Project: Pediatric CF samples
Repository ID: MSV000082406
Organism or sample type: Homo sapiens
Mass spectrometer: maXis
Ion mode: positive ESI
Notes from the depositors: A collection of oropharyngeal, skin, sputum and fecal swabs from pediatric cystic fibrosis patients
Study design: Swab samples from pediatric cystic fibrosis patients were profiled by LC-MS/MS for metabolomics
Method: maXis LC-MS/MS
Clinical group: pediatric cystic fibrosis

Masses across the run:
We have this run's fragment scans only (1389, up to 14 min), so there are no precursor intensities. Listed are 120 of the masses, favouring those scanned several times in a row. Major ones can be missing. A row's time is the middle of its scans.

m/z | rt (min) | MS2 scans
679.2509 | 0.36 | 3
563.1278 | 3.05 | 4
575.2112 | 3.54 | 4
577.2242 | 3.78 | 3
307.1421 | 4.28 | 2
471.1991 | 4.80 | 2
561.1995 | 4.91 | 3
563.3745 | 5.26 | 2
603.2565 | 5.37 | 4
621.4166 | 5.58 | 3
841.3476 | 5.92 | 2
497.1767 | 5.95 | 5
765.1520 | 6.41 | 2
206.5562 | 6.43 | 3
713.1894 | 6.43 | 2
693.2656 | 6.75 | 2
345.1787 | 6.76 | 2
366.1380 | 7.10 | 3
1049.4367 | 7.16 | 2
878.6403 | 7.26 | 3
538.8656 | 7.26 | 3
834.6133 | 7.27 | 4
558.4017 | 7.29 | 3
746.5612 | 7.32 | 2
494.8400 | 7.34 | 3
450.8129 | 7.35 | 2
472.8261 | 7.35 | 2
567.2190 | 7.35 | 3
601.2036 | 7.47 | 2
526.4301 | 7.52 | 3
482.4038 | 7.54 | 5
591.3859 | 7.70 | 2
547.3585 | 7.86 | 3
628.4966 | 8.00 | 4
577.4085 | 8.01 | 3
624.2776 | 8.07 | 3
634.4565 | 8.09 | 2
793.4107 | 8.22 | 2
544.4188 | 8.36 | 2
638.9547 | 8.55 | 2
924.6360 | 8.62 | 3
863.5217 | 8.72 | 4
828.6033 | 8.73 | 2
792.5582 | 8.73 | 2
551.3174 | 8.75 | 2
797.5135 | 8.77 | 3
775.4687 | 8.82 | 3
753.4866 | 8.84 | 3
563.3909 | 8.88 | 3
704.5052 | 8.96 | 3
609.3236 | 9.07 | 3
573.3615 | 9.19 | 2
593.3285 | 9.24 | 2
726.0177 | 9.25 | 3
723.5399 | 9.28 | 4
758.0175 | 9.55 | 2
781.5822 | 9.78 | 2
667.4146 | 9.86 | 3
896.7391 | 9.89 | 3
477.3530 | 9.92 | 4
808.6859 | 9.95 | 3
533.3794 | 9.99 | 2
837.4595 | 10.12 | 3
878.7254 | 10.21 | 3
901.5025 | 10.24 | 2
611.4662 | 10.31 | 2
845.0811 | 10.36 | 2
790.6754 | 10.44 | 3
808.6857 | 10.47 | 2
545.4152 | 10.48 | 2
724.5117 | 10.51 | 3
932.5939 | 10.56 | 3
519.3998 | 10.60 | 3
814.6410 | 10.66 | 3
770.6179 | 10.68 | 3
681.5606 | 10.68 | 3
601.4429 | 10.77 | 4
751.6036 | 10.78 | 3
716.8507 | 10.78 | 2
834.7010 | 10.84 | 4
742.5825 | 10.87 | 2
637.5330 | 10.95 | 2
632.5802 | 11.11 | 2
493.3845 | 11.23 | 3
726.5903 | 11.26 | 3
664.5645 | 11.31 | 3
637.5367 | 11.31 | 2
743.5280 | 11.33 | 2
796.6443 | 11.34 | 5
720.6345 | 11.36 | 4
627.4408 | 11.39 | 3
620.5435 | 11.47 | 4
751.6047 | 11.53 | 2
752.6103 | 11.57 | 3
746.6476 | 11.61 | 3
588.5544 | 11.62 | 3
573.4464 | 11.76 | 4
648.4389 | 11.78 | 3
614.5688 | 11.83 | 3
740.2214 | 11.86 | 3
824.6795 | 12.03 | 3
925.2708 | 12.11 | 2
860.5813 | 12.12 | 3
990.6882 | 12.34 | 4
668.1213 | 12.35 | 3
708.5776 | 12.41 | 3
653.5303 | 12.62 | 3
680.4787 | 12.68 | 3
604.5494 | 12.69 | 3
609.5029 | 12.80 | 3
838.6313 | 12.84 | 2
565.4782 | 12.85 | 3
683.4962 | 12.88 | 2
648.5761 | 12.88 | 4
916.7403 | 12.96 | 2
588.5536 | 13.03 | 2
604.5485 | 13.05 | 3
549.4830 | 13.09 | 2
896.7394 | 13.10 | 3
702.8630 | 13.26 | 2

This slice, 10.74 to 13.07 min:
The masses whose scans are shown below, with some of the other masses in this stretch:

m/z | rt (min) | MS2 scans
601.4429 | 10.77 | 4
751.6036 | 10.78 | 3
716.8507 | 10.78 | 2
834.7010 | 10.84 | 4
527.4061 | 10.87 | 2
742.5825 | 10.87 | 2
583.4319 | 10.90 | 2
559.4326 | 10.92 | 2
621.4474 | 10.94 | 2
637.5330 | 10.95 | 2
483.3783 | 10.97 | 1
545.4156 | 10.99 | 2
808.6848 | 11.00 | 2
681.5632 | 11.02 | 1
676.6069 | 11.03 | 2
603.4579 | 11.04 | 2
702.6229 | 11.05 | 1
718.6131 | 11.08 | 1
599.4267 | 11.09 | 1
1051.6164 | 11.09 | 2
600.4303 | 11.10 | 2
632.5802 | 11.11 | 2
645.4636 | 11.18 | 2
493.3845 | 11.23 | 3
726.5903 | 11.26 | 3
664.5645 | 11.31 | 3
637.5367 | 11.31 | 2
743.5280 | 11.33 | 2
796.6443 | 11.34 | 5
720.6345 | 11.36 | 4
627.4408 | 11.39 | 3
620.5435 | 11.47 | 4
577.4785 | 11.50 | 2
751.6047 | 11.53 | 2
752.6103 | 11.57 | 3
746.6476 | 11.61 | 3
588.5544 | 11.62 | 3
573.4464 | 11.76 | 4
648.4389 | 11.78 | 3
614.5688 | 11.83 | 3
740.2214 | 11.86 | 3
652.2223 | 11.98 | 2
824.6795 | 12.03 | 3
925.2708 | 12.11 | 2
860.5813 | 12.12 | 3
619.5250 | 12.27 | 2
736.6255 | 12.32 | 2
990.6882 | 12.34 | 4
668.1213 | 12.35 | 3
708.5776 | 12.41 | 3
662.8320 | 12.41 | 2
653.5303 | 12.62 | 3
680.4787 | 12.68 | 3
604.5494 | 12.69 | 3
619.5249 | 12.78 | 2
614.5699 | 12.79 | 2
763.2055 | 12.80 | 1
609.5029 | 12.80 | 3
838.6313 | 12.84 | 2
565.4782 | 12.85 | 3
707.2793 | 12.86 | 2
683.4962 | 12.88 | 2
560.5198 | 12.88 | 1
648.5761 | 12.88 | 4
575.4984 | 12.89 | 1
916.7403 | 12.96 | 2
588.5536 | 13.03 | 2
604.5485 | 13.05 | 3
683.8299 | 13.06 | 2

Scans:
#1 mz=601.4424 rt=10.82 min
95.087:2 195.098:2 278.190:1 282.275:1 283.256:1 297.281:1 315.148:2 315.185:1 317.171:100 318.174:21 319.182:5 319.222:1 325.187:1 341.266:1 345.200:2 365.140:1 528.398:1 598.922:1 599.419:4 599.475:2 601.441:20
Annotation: Best ion formula, uncertain: C37H61O6+. A better scan would help confirm this. Some main peaks are unassigned, so the spectrum may be mixed.

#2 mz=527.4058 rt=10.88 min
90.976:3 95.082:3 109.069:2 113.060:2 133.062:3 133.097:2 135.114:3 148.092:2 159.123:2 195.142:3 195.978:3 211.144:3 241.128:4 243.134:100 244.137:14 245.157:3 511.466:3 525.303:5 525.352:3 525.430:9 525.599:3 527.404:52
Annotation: Best ion formula, uncertain: C32H56NaO4+.
Peaks:
243.134 C14H20NaO2+
527.404 precursor

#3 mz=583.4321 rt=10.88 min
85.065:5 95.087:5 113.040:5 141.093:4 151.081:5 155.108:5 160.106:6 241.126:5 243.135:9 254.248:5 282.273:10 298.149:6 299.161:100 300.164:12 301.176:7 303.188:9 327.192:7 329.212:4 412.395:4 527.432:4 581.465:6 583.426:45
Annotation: Best ion formula, uncertain: C37H59O5+. A better scan would help confirm this. Some main peaks are unassigned, so the spectrum may be mixed.

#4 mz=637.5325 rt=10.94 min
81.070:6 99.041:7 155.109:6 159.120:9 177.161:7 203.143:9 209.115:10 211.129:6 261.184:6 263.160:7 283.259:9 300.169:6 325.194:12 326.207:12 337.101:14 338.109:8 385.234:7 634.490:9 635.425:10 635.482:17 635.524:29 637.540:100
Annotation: Best ion formula, uncertain: C37H74NaO6+. This ion alone may not settle the call.

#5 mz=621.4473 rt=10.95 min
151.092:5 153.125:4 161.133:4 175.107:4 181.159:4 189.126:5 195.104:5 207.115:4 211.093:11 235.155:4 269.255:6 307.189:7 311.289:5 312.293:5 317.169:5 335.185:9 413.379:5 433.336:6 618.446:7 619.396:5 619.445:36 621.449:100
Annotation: Best ion formula, uncertain: C38H62NaO5+. This ion alone may not settle the call.

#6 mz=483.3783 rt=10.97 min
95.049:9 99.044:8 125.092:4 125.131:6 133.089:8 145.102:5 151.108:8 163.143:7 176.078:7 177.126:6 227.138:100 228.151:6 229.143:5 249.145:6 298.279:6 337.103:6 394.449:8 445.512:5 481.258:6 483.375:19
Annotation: Best ion formula, uncertain: C27H51N2O5+.
Possible structures (probability):
CC(CCC(=O)NCCCO)C1CCC2C3C(O)CC4CC(O)CCC4(C)C3CC(O)C12C as [M+NH4]+, p=0.35
6-(hexadecanoylamino)-2-(4-oxopentanoylamino)hexanoic acid, CCCCCCCCCCCCCCCC(=O)NCCCCC(NC(=O)CCC(C)=O)C(=O)O as [M+H]+, p=0.06
COCCNC(=O)CCC(C)C1CCC2C3C(O)CC4CC(O)CCC4(C)C3CC(O)C12C as [M+NH4]+, p=0.05
not listed, p=0.54
Peaks:
95.049 C6H7O+
99.044 C5H7O2+
151.108 C5H15N2O3+
163.143 C7H19N2O2+
227.138 C11H19N2O3+
249.145 C10H21N2O5+
483.375 precursor

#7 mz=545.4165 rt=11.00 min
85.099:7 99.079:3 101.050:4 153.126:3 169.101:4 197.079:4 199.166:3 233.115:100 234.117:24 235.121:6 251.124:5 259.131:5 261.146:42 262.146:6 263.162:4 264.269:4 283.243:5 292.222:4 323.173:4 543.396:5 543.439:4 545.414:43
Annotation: Likely formula C32H58O5 ([M+Na]+, ion C32H58NaO5+). A better scan would help confirm this.
Peaks:
233.115 C12H18NaO3+
251.124 C12H20NaO4+
261.146 C14H22NaO3+
545.414 precursor

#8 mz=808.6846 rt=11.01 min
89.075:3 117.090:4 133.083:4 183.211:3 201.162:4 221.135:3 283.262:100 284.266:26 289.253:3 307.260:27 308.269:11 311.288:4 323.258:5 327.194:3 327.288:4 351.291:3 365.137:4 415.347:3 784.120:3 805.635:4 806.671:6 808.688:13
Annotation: [M+NH4]+ of C45H90O10; probably CCCCCCCCCCCCCCCC(=O)OCCOCCOCCOCCOCCOCCOCCOCCOCCCCCCCCCCCCC or a near isomer.
Peaks:
283.262 C18H35O2+
323.258 C20H35O3+
327.288 C20H39O3+
808.688 precursor

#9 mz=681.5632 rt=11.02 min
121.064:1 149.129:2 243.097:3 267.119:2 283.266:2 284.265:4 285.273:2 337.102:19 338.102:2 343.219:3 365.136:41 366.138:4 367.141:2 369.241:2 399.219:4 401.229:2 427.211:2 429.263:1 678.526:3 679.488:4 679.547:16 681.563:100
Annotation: Best ion formula, uncertain: C41H77O7+. This ion alone may not settle the call.

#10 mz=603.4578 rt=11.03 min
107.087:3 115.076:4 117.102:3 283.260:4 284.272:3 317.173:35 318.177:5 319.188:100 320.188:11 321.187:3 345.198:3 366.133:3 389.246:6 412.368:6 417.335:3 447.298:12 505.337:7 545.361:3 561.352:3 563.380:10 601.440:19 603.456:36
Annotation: Best ion formula, uncertain: C35H64NaO6+.
Possible structures for C35H64O6 [M+Na]+ (probability):
Giganin, CCCCCCCCCCCCCCC(O)C(O)CCC=CCCC(O)CCCCCC(O)CC1=CC(C)OC1=O, p=0.10
Murisolin, CCCCCCCCCCCCC(O)C1CCC(C(O)CCCCCCCCCCC(O)CC2=CC(C)OC2=O)O1, p=0.05
CCCCCCCCCCCCCCC(O)C1CC(O)C(CCCCCCCCCC(O)CC2=CC(C)OC2=O)O1, p=0.04
Corossoline, CCCCCCCCCCCCC(O)C1CCC(C(O)CCCCC(O)CCCCCCCC2=CC(C)OC2=O)O1, p=0.04
Longifolicin, CCCCCCCCCCCCCCC(O)C1CCC(C(O)CCC(O)CCCCCCCC2=CC(C)OC2=O)O1, p=0.03
not listed, p=0.74
Peaks:
319.188 C17H28NaO4+
603.456 precursor

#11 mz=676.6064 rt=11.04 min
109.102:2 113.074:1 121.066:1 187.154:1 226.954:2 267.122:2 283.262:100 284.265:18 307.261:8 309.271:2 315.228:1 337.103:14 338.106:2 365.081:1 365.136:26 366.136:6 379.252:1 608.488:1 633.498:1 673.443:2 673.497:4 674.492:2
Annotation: [M+NH4]+ of C39H78O7; probably CCCCCCCCCCCCCCCC(=O)OCCOCCOCCOCCOCCOCCCCCCCCCCCCC or a near isomer.
Peaks:
283.262 C18H35O2+
307.261 C20H35O2+

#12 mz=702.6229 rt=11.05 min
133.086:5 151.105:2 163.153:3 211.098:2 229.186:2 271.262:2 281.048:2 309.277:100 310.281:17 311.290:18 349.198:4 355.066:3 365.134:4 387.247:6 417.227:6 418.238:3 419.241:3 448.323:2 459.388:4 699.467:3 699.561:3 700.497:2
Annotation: Best ion formula, uncertain: C41H84NO7+.
Peaks:
309.277 C20H37O2+

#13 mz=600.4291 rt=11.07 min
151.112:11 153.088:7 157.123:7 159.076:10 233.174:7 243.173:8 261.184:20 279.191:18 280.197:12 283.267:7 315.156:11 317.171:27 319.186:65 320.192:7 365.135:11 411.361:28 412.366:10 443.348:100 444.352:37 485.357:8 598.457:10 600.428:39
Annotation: By mass alone: 159.076 C6H11N2O3+, 151.112 C10H15O+. Formula: undetermined. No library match.

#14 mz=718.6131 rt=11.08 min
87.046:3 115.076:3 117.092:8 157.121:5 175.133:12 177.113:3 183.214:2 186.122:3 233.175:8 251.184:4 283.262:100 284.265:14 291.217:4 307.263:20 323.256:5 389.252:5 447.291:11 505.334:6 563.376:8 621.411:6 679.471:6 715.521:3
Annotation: Tentative formulas, best first: C41H84NO8+ 0.18. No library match.

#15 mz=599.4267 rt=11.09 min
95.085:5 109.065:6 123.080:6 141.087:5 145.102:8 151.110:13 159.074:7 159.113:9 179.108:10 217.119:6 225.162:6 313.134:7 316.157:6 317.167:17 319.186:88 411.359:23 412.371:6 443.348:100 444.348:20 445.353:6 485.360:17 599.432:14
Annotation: Best ion formula, uncertain: C37H59O6+. A better scan would help confirm this.

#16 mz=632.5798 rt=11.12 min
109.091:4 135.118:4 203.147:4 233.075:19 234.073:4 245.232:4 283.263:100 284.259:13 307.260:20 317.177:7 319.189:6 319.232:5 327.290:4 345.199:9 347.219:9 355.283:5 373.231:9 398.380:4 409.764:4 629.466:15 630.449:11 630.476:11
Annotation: Tentatively CCCCCCCCCCCCCCCC(=O)OCCOCCOCCOCCOCCCCCCCCCCCCC or a related isomer (C37H74O6, [M+NH4]+). Likely class: Fatty Acyls. A better scan would help confirm this.
Possible structures for C37H74O6 [M+NH4]+ (probability):
CCCCCCCCCCCCCCCC(=O)OCCOCCOCCOCCOCCCCCCCCCCCCC, p=0.36
not listed, p=0.64
Peaks:
283.263 C18H35O2+

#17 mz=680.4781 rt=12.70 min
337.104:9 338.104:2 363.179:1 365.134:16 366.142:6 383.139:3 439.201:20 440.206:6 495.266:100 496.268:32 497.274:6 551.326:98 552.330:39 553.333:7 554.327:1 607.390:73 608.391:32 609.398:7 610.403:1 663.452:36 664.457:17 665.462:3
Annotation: Likely Tris(2,4-di-tert-butylphenyl)phosphate, CC(C)(C)c1ccc(OP(=O)(Oc2ccc(C(C)(C)C)cc2C(C)(C)C)Oc2ccc(C(C)(C)C)cc2C(C)(C)C)c(C(C)(C)C)c1 (C42H63O4P, [M+NH4]+).
Possible structures for C42H63O4P [M+NH4]+ (probability):
Tris(2,4-di-tert-butylphenyl)phosphate, CC(C)(C)c1ccc(OP(=O)(Oc2ccc(C(C)(C)C)cc2C(C)(C)C)Oc2ccc(C(C)(C)C)cc2C(C)(C)C)c(C(C)(C)C)c1, p=0.80
not listed, p=0.20
Peaks:
439.201 C26H32O4P+
495.266 C30H40O4P+ (loss of C12H27N)
551.326 C34H48O4P+ (loss of C8H19N)
607.390 C38H56O4P+ (loss of C4H11N)
663.452 C42H64O4P+ (loss of NH3)

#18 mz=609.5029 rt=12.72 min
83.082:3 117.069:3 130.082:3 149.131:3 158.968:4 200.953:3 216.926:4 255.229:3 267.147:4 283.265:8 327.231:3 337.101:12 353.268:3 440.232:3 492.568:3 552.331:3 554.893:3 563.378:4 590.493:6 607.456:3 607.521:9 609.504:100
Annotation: By mass alone: 117.069 C9H9+. Formula: undetermined. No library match.

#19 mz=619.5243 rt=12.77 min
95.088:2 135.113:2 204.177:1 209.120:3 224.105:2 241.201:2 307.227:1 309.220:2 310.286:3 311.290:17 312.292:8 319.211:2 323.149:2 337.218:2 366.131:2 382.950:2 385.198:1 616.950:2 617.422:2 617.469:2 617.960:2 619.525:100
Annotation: Best ion formula, uncertain: C39H71O5+. A better scan would help confirm this.

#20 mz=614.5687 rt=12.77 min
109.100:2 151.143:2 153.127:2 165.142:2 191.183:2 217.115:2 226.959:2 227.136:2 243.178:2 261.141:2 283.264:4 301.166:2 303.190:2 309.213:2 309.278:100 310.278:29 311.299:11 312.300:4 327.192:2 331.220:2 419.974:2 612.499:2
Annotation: Likely formula C37H72O5 ([M+NH4]+, ion C37H76NO5+). A better scan would help confirm this.
Peaks:
309.278 C20H37O2+

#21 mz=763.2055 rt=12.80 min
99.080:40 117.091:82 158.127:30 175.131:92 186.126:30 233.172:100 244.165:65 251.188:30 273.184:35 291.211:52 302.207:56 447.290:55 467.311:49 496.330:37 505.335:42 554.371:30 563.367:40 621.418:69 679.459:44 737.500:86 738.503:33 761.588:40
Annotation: By mass alone: 117.091 C6H13O2+, 99.080 C6H11O+. Formula: undetermined. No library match.

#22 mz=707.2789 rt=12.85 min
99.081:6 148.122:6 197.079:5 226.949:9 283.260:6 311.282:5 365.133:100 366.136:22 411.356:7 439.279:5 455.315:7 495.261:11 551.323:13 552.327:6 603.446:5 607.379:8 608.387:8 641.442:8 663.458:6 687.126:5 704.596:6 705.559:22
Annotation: Best ion formula, uncertain: C40H44NaO10+. A better scan would help confirm this.
Peaks:
197.079 C10H13O4+

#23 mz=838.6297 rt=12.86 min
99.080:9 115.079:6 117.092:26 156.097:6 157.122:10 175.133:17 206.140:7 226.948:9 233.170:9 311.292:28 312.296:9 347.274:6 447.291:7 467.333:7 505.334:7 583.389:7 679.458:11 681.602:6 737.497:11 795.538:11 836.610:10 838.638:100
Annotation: By mass alone: 157.122 C9H17O2+, 99.080 C6H11O+. Formula: undetermined. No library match.

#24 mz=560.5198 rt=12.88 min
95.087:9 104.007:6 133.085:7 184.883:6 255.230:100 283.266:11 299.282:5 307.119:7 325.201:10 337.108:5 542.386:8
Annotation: Likely formula C33H66O5 ([M+NH4]+, ion C33H70NO5+). A better scan would help confirm this.
Peaks:
255.230 C16H31O2+

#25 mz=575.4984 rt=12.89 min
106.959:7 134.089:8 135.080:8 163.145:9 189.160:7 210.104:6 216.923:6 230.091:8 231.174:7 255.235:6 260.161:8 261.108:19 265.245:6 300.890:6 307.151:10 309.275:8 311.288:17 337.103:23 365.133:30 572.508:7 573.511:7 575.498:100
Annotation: Best ion formula, uncertain: C35H68NaO4+. This ion alone may not settle the call.

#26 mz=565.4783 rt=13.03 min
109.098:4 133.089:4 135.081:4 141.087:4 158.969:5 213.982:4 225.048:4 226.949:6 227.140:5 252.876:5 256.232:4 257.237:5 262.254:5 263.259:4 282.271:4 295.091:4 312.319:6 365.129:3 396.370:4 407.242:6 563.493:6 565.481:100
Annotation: Composition C33H66NaO5+; not identified further. This ion alone may not settle the call.

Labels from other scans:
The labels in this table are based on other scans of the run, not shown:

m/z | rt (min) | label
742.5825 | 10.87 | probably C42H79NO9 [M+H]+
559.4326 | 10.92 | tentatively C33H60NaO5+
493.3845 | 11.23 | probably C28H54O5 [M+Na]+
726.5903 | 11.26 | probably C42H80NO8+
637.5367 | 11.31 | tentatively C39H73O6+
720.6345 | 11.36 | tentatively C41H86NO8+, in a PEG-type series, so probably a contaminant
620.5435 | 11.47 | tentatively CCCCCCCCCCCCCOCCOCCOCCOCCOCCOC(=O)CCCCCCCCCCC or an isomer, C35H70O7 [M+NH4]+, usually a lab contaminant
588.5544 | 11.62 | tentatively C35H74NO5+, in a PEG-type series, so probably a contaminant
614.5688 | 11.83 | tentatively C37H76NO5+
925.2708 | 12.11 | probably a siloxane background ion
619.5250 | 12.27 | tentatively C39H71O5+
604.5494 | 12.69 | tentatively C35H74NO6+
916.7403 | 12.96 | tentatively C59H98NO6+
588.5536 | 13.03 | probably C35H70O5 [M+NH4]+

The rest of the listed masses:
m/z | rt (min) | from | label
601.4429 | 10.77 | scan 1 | tentatively C37H61O6+ (the spectrum may be mixed)
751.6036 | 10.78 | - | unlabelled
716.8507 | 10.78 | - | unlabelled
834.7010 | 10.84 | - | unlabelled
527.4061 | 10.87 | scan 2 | tentatively C32H56NaO4+
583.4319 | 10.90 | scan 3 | tentatively C37H59O5+ (the spectrum may be mixed)
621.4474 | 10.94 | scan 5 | tentatively C38H62NaO5+
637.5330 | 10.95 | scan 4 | tentatively C37H74NaO6+
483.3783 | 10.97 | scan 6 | tentatively C27H51N2O5+
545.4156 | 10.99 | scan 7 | probably C32H58O5 [M+Na]+
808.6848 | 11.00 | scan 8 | likely CCCCCCCCCCCCCCCC(=O)OCCOCCOCCOCCOCCOCCOCCOCCOCCCCCCCCCCCCC or an isomer, C45H90O10 [M+NH4]+, usually a lab contaminant
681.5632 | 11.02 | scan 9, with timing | tentatively C41H77O7+, though it may just be [M+Na]+ of the molecule that gives 676.6069 (C39H78O7), usually a lab contaminant
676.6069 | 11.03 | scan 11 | likely CCCCCCCCCCCCCCCC(=O)OCCOCCOCCOCCOCCOCCCCCCCCCCCCC or an isomer, C39H78O7 [M+NH4]+, usually a lab contaminant
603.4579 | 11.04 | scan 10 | tentatively C35H64NaO6+
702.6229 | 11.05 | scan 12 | tentatively C41H84NO7+
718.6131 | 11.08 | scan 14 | unlabelled
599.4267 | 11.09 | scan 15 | tentatively C37H59O6+
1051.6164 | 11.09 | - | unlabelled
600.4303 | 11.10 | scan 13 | unlabelled
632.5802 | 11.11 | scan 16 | tentatively CCCCCCCCCCCCCCCC(=O)OCCOCCOCCOCCOCCCCCCCCCCCCC or an isomer, C37H74O6 [M+NH4]+, usually a lab contaminant
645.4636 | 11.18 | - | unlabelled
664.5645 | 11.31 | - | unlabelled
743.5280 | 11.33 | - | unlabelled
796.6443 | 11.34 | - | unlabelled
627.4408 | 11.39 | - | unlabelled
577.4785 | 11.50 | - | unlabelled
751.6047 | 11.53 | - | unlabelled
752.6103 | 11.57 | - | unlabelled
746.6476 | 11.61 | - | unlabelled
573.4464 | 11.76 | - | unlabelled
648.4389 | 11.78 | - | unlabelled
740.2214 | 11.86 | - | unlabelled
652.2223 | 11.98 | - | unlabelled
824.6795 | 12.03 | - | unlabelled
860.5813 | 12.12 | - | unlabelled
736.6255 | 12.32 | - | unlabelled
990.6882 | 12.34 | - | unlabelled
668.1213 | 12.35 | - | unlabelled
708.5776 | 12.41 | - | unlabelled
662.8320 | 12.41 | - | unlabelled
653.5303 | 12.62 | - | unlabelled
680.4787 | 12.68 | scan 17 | likely Tris(2,4-di-tert-butylphenyl)phosphate, C42H63O4P [M+NH4]+, usually a lab contaminant
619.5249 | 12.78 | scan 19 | tentatively C39H71O5+
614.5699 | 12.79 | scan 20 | probably C37H72O5 [M+NH4]+
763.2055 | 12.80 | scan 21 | unlabelled
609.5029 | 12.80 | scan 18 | unlabelled
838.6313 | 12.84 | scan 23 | unlabelled
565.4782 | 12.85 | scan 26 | probably C33H66NaO5+
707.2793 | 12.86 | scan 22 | tentatively C40H44NaO10+
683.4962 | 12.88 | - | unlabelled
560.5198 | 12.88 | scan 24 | probably C33H66O5 [M+NH4]+
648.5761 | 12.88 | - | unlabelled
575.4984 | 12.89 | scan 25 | tentatively C35H68NaO4+
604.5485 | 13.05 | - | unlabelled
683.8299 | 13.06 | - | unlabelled